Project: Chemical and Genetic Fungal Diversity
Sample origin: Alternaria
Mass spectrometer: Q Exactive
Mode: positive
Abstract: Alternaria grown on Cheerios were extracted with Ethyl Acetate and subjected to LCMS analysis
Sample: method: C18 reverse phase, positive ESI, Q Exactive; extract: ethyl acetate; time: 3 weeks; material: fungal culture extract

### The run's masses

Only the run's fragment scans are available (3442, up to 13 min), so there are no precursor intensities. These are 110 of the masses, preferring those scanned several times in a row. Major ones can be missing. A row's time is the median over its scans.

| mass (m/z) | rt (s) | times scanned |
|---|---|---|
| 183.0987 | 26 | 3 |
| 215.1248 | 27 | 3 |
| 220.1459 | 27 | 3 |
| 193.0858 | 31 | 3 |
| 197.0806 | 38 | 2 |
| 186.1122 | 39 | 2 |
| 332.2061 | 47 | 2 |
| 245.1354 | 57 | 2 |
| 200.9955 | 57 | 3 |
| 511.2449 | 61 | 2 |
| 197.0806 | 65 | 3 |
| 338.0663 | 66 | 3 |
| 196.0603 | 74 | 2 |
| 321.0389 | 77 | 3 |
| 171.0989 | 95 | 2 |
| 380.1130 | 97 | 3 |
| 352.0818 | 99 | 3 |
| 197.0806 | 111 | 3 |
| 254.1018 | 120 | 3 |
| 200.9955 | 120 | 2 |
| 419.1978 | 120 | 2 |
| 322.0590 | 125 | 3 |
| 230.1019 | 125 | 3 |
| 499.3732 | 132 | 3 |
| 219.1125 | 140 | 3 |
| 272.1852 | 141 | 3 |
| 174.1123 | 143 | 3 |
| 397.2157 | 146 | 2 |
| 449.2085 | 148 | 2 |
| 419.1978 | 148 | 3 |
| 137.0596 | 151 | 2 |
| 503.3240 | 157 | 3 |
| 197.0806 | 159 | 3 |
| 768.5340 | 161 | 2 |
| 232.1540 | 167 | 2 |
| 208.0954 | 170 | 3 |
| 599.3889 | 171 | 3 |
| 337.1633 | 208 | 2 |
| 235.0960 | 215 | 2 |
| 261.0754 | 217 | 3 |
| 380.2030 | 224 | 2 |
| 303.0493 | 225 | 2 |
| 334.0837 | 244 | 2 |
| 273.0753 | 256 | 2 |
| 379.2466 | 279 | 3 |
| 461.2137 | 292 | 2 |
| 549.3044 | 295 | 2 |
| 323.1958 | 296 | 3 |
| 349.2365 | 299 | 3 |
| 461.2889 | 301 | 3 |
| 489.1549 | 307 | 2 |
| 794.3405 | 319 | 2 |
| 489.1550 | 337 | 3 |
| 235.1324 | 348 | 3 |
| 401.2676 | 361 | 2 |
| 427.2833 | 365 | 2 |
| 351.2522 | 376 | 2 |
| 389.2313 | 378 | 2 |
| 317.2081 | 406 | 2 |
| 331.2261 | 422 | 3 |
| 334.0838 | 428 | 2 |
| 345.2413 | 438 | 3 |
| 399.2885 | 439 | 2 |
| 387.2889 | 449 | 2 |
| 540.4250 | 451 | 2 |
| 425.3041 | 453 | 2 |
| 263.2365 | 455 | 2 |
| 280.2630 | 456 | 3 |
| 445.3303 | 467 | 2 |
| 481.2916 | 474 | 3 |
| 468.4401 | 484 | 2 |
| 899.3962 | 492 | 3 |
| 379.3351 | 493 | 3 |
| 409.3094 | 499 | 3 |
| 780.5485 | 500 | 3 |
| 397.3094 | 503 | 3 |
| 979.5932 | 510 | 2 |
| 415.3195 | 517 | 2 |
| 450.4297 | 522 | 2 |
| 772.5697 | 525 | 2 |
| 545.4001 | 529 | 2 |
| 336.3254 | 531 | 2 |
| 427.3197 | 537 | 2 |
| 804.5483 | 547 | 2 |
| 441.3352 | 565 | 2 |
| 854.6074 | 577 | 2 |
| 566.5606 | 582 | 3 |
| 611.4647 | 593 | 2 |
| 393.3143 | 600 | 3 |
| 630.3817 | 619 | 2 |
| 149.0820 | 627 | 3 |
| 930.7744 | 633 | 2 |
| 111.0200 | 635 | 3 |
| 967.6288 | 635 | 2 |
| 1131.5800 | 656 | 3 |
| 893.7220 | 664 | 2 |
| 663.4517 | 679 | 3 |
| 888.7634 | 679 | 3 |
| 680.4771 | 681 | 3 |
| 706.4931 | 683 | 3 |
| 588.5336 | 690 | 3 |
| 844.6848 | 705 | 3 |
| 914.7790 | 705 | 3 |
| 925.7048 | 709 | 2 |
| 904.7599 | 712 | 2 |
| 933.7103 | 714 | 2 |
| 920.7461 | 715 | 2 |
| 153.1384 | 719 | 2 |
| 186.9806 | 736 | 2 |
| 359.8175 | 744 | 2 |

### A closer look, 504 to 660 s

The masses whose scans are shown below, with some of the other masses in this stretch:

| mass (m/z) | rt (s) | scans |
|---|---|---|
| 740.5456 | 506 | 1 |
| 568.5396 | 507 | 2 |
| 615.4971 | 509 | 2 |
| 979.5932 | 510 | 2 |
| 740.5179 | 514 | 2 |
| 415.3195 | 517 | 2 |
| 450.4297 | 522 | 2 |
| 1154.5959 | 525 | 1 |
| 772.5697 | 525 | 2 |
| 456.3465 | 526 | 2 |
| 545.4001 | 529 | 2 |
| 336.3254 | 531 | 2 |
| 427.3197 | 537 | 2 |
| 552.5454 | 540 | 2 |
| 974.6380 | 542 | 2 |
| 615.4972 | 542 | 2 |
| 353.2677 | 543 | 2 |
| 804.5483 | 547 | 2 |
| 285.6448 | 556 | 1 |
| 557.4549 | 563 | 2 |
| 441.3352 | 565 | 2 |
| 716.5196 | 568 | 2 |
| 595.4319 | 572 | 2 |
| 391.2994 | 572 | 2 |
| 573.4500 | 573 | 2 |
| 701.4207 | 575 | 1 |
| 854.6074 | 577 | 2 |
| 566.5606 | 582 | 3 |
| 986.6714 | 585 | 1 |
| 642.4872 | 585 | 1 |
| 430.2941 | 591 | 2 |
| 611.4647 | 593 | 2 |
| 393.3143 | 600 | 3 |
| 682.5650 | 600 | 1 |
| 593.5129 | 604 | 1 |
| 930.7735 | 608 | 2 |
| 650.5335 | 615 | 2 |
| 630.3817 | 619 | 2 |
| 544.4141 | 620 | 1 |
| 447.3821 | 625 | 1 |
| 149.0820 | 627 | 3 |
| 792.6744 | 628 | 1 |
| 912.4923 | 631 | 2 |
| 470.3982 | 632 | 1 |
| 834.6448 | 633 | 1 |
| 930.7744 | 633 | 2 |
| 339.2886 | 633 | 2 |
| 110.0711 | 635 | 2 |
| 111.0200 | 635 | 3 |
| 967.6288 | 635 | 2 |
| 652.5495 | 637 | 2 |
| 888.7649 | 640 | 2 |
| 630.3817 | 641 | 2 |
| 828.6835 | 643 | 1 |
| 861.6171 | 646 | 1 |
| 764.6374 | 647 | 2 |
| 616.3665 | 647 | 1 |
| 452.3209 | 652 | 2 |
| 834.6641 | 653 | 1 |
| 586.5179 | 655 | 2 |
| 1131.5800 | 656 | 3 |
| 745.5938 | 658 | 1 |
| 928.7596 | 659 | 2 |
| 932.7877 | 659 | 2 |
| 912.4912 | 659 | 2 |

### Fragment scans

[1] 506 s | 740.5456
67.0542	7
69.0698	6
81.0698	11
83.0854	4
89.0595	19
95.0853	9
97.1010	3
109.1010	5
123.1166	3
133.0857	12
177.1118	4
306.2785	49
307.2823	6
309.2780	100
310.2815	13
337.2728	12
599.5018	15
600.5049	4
Small ions: 133.0857 C6H13O3+, 95.0853 C7H11+, 89.0595 C4H9O2+, 81.0698 C6H9+, 69.0698 C5H9+, 67.0542 C5H7+. Commonly read as 89.0595 (polyethylene glycol unit), though other structures fit.

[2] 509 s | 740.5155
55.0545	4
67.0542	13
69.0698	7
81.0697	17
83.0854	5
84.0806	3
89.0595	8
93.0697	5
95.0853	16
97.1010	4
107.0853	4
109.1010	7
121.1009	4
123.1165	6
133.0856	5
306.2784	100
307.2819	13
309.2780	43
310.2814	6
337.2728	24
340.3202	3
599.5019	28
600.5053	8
Ion formula probably C39H76NNaO8P+. This ion alone may not settle the call.
Fragment ions:
- 67.0542 C5H7+
- 69.0698 C5H9+
- 81.0697 C6H9+
- 83.0854 C6H11+
- 93.0697 C7H9+
- 95.0853 C7H11+
- 109.1010 C8H13+
- 123.1165 C9H15+
- 306.2784 C20H36NO+
- 309.2780 C20H37O2+
- 337.2728 C21H37O3+

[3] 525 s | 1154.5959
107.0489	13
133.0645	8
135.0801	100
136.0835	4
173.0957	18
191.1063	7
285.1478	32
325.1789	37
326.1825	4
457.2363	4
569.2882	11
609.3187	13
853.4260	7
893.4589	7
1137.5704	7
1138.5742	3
Ion formula probably C72H84NO12+. This ion alone may not settle the call.
Fragment ions:
- 107.0489 C7H7O+
- 133.0645 C9H9O+
- 135.0801 C9H11O+
- 173.0957 C12H13O+
- 191.1063 C12H15O2+
- 285.1478 C18H21O3+
- 325.1789 C21H25O3+
- 893.4589 C57H65O9+
- 1137.5704 C72H81O12+ (loss of NH3)

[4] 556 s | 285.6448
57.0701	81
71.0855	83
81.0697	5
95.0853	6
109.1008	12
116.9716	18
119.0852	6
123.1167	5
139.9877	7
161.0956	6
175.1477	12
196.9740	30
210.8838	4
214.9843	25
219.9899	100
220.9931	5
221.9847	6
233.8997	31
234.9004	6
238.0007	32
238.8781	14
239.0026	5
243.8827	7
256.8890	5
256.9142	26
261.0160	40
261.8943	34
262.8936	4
Small ions: 71.0855 C5H11+, 57.0701 C4H9+.

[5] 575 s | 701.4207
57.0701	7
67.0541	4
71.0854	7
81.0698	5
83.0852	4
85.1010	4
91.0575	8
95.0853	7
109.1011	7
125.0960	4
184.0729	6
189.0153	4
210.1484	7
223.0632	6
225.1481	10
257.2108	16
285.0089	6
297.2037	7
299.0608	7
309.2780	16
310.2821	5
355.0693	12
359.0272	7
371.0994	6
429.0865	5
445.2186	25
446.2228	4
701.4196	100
Small ions: 125.0960 C8H13O+, 109.1011 C8H13+, 95.0853 C7H11+, 85.1010 C6H13+, 83.0852 C6H11+, 81.0698 C6H9+, 71.0854 C5H11+, 67.0541 C5H7+, 57.0701 C4H9+.

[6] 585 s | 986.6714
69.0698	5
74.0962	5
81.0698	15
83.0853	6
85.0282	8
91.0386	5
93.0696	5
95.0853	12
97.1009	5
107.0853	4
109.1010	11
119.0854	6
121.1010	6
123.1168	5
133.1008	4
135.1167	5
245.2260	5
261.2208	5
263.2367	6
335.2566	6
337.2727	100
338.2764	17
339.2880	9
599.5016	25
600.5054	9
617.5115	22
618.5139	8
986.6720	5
Small ions: 135.1167 C10H15+, 123.1168 C9H15+, 121.1010 C9H13+, 119.0854 C9H11+, 109.1010 C8H13+, 97.1009 C7H13+, 95.0853 C7H11+, 85.0282 C4H5O2+, 83.0853 C6H11+, 81.0698 C6H9+, 69.0698 C5H9+.

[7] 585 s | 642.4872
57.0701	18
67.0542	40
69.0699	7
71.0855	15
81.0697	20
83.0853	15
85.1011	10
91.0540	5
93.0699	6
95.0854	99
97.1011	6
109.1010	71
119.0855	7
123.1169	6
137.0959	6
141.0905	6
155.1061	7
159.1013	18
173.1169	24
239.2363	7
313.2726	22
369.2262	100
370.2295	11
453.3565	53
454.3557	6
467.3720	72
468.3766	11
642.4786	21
Small ions: 173.1169 C9H17O3+, 159.1013 C8H15O3+, 155.1061 C9H15O2+, 141.0905 C8H13O2+, 137.0959 C9H13O+, 123.1169 C9H15+, 119.0855 C9H11+, 109.1010 C8H13+, 97.1011 C7H13+, 95.0854 C7H11+, 93.0699 C7H9+, 91.0540 C7H7+, 85.1011 C6H13+, 83.0853 C6H11+, 81.0697 C6H9+, 71.0855 C5H11+, 69.0699 C5H9+, 67.0542 C5H7+, 57.0701 C4H9+.

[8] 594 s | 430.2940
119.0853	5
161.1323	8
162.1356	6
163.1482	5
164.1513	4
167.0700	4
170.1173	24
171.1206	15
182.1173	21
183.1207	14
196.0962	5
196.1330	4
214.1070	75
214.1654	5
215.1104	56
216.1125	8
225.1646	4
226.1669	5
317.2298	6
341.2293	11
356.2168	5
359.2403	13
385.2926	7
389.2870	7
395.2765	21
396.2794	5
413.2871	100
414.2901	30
Ion formula probably C26H40NO4+. Much of the strong signal is not assigned to this ion.

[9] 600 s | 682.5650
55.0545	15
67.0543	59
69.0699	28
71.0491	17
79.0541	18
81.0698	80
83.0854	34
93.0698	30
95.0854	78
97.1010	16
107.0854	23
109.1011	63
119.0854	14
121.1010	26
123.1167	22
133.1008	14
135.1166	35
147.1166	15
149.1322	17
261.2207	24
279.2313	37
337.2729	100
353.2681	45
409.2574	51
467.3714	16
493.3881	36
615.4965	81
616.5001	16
Small ions: 149.1322 C11H17+, 147.1166 C11H15+, 135.1166 C10H15+, 133.1008 C10H13+, 123.1167 C9H15+, 121.1010 C9H13+, 119.0854 C9H11+, 109.1011 C8H13+, 107.0854 C8H11+, 97.1010 C7H13+, 95.0854 C7H11+, 93.0698 C7H9+, 83.0854 C6H11+, 81.0698 C6H9+, 79.0541 C6H7+, 71.0491 C4H7O+, 69.0699 C5H9+, 67.0543 C5H7+, 55.0545 C4H7+.

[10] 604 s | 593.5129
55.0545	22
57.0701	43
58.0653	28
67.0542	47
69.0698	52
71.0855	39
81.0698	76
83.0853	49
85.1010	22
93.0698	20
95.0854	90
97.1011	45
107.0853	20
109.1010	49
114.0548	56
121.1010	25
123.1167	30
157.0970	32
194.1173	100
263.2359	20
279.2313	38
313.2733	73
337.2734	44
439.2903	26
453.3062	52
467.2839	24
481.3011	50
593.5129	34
Small ions: 157.0970 C7H13N2O2+, 123.1167 C9H15+, 121.1010 C9H13+, 114.0548 C5H8NO2+, 109.1010 C8H13+, 107.0853 C8H11+, 97.1011 C7H13+, 95.0854 C7H11+, 93.0698 C7H9+, 85.1010 C6H13+, 83.0853 C6H11+, 81.0698 C6H9+, 71.0855 C5H11+, 69.0698 C5H9+, 67.0542 C5H7+, 58.0653 C3H8N+, 57.0701 C4H9+, 55.0545 C4H7+.

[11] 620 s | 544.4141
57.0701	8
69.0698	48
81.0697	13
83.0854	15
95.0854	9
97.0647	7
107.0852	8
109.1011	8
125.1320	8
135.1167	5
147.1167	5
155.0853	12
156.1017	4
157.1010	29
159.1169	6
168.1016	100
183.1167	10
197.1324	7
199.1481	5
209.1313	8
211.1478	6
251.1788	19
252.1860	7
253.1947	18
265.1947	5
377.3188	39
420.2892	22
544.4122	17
Tentative formulas, best first: C37H54NO2+, score 0.87. If C37H54NO2+: assigned product ions: 420.2892 C28H38NO2+, 377.3188 C28H41+, 265.1947 C20H25+, 253.1947 C19H25+, 251.1788 C19H23+, 211.1478 C16H19+, 209.1313 C16H17+, 199.1481 C15H19+, 197.1324 C15H17+, 183.1167 C14H15+, 168.1016 C9H14NO2+, 159.1169 C12H15+, 157.1010 C12H13+, 156.1017 C8H14NO2+, 155.0853 C12H11+, 147.1167 C11H15+, 135.1167 C10H15+, 125.1320 C9H17+, 109.1011 C8H13+, 107.0852 C8H11+, 97.0647 C6H9O+, 95.0854 C7H11+, 83.0854 C6H11+, 81.0697 C6H9+, 69.0698 C5H9+, 57.0701 C4H9+.

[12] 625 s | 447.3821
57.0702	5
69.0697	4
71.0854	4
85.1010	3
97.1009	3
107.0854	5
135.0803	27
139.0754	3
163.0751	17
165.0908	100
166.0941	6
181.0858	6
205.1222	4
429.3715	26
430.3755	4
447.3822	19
Composition C29H51O3+; not identified further.
Fragment ions:
- 57.0702 C4H9+
- 107.0854 C8H11+
- 135.0803 C9H11O+
- 163.0751 C10H11O2+
- 165.0908 C10H13O2+
- 181.0858 C10H13O3+
- 205.1222 C13H17O2+
- 429.3715 C29H49O2+ (loss of H2O)
- 447.3822 C29H51O3+ precursor

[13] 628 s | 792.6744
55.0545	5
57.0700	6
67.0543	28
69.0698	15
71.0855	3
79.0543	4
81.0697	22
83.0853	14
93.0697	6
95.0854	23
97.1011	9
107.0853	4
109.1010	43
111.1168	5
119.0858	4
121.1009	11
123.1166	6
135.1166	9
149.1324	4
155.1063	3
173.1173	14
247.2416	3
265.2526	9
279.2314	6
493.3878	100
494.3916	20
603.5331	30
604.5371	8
Small ions: 173.1173 C9H17O3+, 135.1166 C10H15+, 123.1166 C9H15+, 121.1009 C9H13+, 111.1168 C8H15+, 109.1010 C8H13+, 97.1011 C7H13+, 95.0854 C7H11+, 93.0697 C7H9+, 83.0853 C6H11+, 81.0697 C6H9+, 69.0698 C5H9+, 67.0543 C5H7+, 57.0700 C4H9+, 55.0545 C4H7+.

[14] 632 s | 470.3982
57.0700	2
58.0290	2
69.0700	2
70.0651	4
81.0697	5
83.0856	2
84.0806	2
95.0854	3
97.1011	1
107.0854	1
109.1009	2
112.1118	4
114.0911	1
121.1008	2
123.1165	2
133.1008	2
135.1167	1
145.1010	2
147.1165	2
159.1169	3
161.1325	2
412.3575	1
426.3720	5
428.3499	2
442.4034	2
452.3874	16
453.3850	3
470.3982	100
Composition C31H52NO2+; not identified further.
Fragment ions:
- 57.0700 C4H9+
- 58.0290 C2H4NO+
- 69.0700 C5H9+
- 70.0651 C4H8N+
- 81.0697 C6H9+
- 83.0856 C6H11+
- 84.0806 C5H10N+
- 95.0854 C7H11+
- 97.1011 C7H13+
- 107.0854 C8H11+
- 109.1009 C8H13+
- 112.1118 C7H14N+
- 114.0911 C6H12NO+
- 121.1008 C9H13+
- 123.1165 C9H15+
- 133.1008 C10H13+
- 135.1167 C10H15+
- 145.1010 C11H13+
- 147.1165 C11H15+
- 159.1169 C12H15+
- 161.1325 C12H17+
- 412.3575 C28H46NO+ (loss of C3H6O)
- 426.3720 C29H48NO+ (loss of C2H4O)
- 442.4034 C30H52NO+ (loss of CO)
- 452.3874 C31H50NO+ (loss of H2O)
- 470.3982 C31H52NO2+ precursor

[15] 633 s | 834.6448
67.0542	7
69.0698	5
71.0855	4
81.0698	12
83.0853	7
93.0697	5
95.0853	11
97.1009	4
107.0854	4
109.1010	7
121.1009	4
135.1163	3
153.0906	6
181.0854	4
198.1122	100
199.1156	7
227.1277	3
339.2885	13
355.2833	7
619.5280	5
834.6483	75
Small ions: 109.1010 C8H13+, 95.0853 C7H11+, 83.0853 C6H11+, 81.0698 C6H9+, 69.0698 C5H9+, 67.0542 C5H7+.

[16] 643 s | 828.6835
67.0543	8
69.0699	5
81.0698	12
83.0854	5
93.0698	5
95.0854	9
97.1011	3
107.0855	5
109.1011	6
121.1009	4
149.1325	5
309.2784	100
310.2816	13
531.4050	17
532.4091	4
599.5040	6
Small ions: 109.1011 C8H13+, 95.0854 C7H11+, 83.0854 C6H11+, 81.0698 C6H9+, 69.0699 C5H9+, 67.0543 C5H7+.

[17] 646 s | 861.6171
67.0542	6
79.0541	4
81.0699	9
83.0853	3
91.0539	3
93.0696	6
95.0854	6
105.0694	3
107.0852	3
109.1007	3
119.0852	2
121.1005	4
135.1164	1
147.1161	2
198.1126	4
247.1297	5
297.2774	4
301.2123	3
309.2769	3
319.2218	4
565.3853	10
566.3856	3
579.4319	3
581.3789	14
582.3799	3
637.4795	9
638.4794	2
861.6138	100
Small ions: 147.1161 C11H15+, 135.1164 C10H15+, 121.1005 C9H13+, 119.0852 C9H11+, 109.1007 C8H13+, 107.0852 C8H11+, 105.0694 C8H9+, 95.0854 C7H11+, 93.0696 C7H9+, 91.0539 C7H7+, 83.0853 C6H11+, 81.0699 C6H9+, 79.0541 C6H7+, 67.0542 C5H7+. Commonly read as 91.0539 (benzyl or tropylium), though other structures fit.

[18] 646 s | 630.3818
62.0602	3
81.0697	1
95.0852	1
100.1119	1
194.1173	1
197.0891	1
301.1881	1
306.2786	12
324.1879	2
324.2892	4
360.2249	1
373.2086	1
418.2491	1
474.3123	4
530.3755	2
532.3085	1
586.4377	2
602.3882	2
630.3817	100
Likely formula C31H53N5O7 ([M+Na]+, ion C31H53N5NaO7+).
Chance of each structure for C31H53N5O7 [M+Na]+:
- CCC(C)C1N=C(O)C2CCCN2C(=O)C(CC(C)C)OC(=O)CCN=C(O)C(C)N(C)C(=O)C(C(C)CC)N(C)C1=O, p=0.08
- CCC(C)C1NC(=O)C2CCCN2C(=O)C(C(C)CC)OC(=O)CCNC(=O)C(C)N(C)C(=O)C(C(C)CC)N(C)C1=O, p=0.05
- other, p=0.87
Fragment ions:
- 62.0602 C2H8NO+
- 81.0697 C6H9+
- 95.0852 C7H11+
- 100.1119 C6H14N+
- 194.1173 C11H16NO2+
- 197.0891 C7H14N2NaO3+
- 301.1881 C16H26N2NaO2+
- 306.2786 C20H36NO+
- 324.2892 C20H38NO2+
- 360.2249 C18H31N3NaO3+
- 474.3123 C30H40N3O2+
- 532.3085 C25H43N5NaO6+ (loss of C6H10O)
- 602.3882 C30H53N5NaO6+ (loss of CO)
- 630.3817 C31H53N5NaO7+ precursor

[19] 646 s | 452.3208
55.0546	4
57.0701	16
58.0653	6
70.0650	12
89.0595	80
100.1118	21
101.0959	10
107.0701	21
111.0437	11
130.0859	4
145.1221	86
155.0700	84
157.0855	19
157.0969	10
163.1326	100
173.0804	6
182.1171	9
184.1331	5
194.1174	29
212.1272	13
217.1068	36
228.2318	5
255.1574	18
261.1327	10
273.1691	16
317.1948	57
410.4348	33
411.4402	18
Composition C22H46NO8+; not identified further.
Fragment ions:
- 57.0701 C4H9+
- 89.0595 C4H9O2+
- 101.0959 C6H13O+
- 107.0701 C4H11O3+
- 111.0437 C6H7O2+
- 145.1221 C8H17O2+
- 155.0700 C8H11O3+
- 157.0855 C8H13O3+
- 163.1326 C8H19O3+
- 173.0804 C8H13O4+
- 182.1171 C10H16NO2+
- 184.1331 C10H18NO2+
- 194.1174 C11H16NO2+
- 212.1272 C11H18NO3+
- 217.1068 C10H17O5+
- 228.2318 C14H30NO+

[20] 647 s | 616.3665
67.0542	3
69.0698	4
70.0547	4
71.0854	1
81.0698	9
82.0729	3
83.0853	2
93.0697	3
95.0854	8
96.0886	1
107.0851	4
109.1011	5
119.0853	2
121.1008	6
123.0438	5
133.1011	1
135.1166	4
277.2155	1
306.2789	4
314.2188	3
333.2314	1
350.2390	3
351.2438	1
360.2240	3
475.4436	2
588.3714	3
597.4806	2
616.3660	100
Likely formula C30H51N5O7 ([M+Na]+, ion C30H51N5NaO7+). This ion alone may not settle the call.
Fragment ions:
- 67.0542 C5H7+
- 69.0698 C5H9+
- 71.0854 C5H11+
- 81.0698 C6H9+
- 83.0853 C6H11+
- 93.0697 C7H9+
- 95.0854 C7H11+
- 107.0851 C8H11+
- 109.1011 C8H13+
- 119.0853 C9H11+
- 121.1008 C9H13+
- 123.0438 C7H7O2+
- 133.1011 C10H13+
- 135.1166 C10H15+
- 277.2155 C18H29O2+
- 306.2789 C20H36NO+
- 333.2314 C23H29N2+
- 350.2390 C14H32N5O5+
- 588.3714 C29H51N5NaO6+ (loss of CO)
- 616.3660 C30H51N5NaO7+ precursor

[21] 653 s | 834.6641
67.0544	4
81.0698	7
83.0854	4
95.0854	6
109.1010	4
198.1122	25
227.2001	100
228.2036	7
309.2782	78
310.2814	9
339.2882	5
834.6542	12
Small ions: 95.0854 C7H11+, 81.0698 C6H9+.

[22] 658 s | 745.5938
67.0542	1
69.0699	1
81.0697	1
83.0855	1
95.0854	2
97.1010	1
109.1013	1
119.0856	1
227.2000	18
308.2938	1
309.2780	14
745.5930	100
Small ions: 95.0854 C7H11+. Tentative formulas, best first: C44H82NaO7+, score 0.31; C41H81N2O9+, score 0.27; C46H81O7+, score 0.15.

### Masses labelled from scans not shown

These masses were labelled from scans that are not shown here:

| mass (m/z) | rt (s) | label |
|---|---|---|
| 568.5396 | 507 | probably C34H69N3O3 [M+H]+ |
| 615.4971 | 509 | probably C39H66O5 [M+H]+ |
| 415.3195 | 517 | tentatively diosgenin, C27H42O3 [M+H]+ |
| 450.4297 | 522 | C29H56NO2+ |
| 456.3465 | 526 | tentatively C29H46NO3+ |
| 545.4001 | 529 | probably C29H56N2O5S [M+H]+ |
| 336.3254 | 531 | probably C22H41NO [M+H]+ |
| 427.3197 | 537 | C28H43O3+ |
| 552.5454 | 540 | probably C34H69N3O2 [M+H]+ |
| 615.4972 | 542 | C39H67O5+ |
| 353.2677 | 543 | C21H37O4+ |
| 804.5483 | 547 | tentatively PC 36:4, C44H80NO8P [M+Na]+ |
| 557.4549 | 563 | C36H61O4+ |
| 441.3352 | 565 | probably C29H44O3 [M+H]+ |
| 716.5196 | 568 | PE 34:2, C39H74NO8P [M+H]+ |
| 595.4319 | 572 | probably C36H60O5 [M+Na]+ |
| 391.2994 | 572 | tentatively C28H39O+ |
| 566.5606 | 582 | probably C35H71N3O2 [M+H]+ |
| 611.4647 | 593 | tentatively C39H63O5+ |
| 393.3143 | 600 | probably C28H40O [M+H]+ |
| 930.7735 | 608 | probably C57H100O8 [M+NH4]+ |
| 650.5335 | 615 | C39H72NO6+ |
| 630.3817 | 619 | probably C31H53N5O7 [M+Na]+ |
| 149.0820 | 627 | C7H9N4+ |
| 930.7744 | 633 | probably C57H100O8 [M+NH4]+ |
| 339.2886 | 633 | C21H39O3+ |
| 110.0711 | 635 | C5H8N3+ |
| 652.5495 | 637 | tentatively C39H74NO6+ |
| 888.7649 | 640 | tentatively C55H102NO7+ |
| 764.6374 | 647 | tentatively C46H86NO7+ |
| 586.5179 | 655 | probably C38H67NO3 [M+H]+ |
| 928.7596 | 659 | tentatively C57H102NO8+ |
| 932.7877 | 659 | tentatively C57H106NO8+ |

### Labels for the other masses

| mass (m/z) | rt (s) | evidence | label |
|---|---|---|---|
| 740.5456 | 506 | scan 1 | not assigned |
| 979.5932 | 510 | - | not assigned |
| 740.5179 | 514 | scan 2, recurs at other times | tentatively C39H76NNaO8P+ (perhaps background, or a peak's tail) |
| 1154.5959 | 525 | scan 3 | tentatively C72H84NO12+ |
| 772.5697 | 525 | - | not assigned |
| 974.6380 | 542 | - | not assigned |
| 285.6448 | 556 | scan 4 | not assigned |
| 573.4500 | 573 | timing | probably [M+H]+ of the molecule that gives 595.4319 (C36H60O5) |
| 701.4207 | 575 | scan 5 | not assigned |
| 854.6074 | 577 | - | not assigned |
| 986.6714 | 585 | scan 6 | not assigned |
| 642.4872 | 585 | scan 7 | not assigned |
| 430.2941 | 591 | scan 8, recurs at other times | tentatively C26H40NO4+ (the spectrum may be mixed) (perhaps background, or a peak's tail) |
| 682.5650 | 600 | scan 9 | not assigned |
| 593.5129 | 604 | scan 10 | not assigned |
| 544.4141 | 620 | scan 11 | not assigned |
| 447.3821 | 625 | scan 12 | C29H51O3+ |
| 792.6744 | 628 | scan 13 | not assigned |
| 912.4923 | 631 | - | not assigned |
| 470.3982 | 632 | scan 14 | C31H52NO2+ |
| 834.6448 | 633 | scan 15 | not assigned |
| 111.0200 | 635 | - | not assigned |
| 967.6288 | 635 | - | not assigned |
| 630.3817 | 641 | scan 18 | probably C31H53N5O7 [M+Na]+ |
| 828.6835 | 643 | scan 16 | not assigned |
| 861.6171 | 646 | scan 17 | not assigned |
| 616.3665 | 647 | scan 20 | probably C30H51N5O7 [M+Na]+ |
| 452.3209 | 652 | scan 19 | C22H46NO8+ |
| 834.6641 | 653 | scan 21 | not assigned |
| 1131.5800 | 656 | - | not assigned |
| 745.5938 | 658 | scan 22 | not assigned |
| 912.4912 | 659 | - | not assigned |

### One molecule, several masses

- At 572 s, 2 masses probably come from one molecule, C36H60O5: 595.4319 [M+Na]+ and 573.4500 [M+H]+.